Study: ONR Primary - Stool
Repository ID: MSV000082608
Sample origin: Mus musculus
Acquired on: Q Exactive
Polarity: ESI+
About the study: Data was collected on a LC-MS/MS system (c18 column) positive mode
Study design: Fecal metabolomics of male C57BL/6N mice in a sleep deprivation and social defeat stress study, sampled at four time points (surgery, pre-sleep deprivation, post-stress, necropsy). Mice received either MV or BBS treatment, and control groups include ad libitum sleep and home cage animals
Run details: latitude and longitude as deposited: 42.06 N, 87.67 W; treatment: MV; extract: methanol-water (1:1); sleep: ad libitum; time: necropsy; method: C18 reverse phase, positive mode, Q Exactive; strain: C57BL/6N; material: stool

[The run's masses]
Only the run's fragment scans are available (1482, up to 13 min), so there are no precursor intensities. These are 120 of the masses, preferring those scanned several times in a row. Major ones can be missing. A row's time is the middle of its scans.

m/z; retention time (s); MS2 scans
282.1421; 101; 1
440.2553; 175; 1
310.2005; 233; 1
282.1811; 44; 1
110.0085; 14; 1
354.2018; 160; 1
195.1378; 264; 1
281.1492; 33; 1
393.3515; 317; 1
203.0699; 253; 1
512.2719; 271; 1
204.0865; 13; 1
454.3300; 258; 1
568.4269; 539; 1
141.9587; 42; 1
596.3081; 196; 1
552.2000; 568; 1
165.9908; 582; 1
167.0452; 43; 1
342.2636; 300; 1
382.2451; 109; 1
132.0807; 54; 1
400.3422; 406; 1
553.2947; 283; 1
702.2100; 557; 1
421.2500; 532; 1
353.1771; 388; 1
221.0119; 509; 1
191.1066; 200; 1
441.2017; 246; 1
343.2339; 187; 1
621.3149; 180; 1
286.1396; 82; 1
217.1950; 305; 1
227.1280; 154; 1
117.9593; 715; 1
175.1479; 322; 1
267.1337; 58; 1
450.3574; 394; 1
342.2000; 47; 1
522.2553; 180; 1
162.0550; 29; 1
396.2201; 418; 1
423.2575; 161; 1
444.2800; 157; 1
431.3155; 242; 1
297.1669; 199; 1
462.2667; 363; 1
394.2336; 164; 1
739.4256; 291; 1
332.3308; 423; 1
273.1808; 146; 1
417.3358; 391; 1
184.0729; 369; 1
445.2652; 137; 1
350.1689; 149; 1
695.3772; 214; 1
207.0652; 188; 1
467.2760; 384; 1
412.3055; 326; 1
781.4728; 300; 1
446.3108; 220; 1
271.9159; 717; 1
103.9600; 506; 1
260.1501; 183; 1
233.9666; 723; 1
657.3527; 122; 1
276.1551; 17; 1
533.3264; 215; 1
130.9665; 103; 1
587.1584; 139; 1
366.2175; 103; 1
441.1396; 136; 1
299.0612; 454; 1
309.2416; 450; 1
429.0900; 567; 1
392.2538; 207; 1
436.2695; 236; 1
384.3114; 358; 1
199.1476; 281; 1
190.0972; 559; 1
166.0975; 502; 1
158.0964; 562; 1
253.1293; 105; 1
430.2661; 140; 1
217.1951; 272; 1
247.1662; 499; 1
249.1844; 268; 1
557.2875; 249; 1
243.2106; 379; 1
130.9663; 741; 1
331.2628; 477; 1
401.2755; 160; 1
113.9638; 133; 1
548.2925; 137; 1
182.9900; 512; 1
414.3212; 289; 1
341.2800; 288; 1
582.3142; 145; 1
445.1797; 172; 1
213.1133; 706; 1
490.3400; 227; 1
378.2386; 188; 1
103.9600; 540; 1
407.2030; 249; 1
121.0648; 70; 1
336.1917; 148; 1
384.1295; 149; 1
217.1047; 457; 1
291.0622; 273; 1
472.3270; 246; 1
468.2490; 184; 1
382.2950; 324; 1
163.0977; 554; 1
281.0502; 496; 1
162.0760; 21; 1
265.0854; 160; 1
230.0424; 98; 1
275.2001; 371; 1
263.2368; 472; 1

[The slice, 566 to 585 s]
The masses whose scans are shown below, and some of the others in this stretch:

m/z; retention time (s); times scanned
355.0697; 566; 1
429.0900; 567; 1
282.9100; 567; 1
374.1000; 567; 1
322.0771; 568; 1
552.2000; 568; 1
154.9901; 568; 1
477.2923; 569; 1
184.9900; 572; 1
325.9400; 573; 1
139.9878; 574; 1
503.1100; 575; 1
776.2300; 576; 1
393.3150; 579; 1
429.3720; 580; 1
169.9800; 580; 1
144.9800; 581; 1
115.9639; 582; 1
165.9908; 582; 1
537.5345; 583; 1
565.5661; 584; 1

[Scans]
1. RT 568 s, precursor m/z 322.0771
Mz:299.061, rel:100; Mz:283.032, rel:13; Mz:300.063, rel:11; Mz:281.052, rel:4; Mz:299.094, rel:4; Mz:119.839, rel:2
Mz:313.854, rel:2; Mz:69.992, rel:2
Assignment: Reads as siloxane background ion. Estimated probability 0.95.

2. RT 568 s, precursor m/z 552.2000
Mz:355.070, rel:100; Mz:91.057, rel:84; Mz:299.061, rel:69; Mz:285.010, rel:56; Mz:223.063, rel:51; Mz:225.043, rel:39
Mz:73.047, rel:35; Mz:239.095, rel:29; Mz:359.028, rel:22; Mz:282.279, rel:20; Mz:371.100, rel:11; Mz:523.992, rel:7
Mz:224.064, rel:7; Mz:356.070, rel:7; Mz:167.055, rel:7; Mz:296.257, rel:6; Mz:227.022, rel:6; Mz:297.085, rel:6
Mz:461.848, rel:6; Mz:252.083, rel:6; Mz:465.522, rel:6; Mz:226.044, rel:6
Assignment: Reads as siloxane background ion. Estimated probability 0.95.

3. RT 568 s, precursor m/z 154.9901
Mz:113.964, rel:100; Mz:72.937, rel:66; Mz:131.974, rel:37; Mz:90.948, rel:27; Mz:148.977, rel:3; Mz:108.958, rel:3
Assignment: Reads as inorganic or metal-containing ion. Estimated probability 0.80.

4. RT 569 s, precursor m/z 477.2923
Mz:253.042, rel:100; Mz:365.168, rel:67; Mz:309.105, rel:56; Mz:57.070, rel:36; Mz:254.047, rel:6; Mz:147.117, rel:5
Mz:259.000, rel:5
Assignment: Tentative composition C28H43FO3P+. Estimated probability 0.62.
Peak formulas, by exact mass:
365.168 C20H27FO3P+
309.105 C16H19FO3P+
57.070 C4H9+
Possible structures for C28H42FO3P [M+H]+ (probability):
CC(C)(C)c1ccc(OP(=O)(F)Oc2ccc(C(C)(C)C)cc2C(C)(C)C)c(C(C)(C)C)c1, p=0.49
not listed, p=0.51

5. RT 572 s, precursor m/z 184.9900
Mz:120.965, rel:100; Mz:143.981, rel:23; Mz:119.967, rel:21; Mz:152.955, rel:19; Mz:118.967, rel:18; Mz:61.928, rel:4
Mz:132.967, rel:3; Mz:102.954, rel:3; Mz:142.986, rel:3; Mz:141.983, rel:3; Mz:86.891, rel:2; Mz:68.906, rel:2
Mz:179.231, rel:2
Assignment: Reads as inorganic or metal-containing ion. Estimated probability 0.80.

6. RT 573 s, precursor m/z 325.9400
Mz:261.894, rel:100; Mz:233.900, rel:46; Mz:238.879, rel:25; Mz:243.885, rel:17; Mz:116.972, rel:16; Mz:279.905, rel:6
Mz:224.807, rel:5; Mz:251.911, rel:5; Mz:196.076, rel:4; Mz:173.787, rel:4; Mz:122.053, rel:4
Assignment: Reads as inorganic or metal-containing ion. Estimated probability 0.80.

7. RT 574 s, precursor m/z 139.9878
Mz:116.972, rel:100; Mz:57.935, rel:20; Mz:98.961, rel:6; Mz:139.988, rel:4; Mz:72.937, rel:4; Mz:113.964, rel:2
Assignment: Reads as inorganic or metal-containing ion. Estimated probability 0.80.

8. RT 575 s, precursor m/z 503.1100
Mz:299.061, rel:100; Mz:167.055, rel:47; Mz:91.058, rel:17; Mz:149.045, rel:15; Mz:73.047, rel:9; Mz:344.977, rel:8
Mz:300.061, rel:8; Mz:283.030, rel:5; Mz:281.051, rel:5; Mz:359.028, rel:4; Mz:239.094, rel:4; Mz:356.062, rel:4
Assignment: Reads as siloxane background ion. Estimated probability 0.95.

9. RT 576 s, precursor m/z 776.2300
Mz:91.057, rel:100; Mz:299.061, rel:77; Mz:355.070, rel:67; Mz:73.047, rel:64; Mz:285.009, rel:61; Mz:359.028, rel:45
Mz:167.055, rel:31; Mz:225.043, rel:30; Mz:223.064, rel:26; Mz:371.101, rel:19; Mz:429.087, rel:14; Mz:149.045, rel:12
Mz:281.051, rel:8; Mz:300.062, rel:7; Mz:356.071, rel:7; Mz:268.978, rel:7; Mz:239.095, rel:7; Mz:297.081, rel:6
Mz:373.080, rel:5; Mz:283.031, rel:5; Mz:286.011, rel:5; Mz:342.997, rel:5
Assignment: Reads as siloxane background ion. Estimated probability 0.95.

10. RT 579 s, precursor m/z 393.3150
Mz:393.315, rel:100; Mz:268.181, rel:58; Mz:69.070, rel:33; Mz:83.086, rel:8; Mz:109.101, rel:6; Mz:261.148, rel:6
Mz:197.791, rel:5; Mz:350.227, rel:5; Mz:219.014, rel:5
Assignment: Tentative composition C28H41O+. A better scan would help confirm this. Estimated probability 0.72.
Peak formulas, by exact mass:
393.315 C28H41O+ precursor
268.181 C19H24O+•
109.101 C8H13+
83.086 C6H11+
69.070 C5H9+

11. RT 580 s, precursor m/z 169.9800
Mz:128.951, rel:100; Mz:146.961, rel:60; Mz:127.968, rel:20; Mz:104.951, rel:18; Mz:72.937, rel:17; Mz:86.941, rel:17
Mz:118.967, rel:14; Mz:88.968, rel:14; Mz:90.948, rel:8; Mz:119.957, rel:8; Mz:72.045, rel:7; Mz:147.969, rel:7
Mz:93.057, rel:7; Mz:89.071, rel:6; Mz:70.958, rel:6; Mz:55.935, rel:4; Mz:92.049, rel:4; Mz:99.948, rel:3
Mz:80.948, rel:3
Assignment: Reads as inorganic or metal-containing ion. Estimated probability 0.80.

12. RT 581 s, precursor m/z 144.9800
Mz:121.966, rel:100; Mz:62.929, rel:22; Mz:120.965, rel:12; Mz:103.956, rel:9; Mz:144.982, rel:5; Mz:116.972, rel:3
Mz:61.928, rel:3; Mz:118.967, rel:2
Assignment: Reads as inorganic or metal-containing ion. Estimated probability 0.80.

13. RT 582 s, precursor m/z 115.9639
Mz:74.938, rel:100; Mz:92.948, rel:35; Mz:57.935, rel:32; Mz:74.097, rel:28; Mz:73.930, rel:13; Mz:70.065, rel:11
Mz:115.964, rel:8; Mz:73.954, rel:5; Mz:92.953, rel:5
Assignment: Reads as inorganic or metal-containing ion. Estimated probability 0.80.

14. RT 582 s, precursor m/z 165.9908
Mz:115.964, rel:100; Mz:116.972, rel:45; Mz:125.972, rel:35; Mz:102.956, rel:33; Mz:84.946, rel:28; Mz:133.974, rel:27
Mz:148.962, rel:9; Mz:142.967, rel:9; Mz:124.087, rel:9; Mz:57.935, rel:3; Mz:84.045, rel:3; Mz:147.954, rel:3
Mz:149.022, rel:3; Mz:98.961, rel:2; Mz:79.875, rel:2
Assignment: Reads as inorganic or metal-containing ion. Estimated probability 0.80.

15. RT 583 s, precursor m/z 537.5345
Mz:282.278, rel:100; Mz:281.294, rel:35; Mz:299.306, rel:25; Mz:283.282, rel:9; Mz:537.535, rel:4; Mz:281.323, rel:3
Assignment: Tentatively N-[2-(hexadecanoylamino)ethyl]hexadecanamide, CCCCCCCCCCCCCCCC(=O)NCCNC(=O)CCCCCCCCCCCCCCC or a related isomer (C34H68N2O2, [M+H]+). Estimated probability 0.68. Likely class: Fatty Acyls.
Peak formulas, by exact mass:
537.535 C34H69N2O2+ precursor
299.306 C18H39N2O+
282.278 C18H36NO+
281.294 C18H37N2+

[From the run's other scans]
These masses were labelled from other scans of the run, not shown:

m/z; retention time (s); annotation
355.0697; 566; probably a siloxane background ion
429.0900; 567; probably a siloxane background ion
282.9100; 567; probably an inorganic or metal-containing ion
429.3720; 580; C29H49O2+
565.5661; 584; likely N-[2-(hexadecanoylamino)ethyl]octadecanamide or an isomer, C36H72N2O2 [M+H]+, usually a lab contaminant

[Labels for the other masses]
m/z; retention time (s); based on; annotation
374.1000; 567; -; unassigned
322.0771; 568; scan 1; probably a siloxane background ion
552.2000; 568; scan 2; probably a siloxane background ion
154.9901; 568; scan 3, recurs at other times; probably an inorganic or metal-containing ion (perhaps background, or a peak's tail)
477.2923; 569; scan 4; tentatively C28H43FO3P+
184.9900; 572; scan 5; probably an inorganic or metal-containing ion
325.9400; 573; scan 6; probably an inorganic or metal-containing ion
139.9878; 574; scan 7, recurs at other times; probably an inorganic or metal-containing ion (perhaps background, or a peak's tail)
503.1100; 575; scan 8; probably a siloxane background ion
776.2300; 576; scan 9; probably a siloxane background ion
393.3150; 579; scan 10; tentatively C28H41O+
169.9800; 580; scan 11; probably an inorganic or metal-containing ion
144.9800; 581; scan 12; probably an inorganic or metal-containing ion
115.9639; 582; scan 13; probably an inorganic or metal-containing ion
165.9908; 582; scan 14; probably an inorganic or metal-containing ion
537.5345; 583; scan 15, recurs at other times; tentatively N-[2-(hexadecanoylamino)ethyl]hexadecanamide or an isomer, C34H68N2O2 [M+H]+, usually a lab contaminant (perhaps background, or a peak's tail)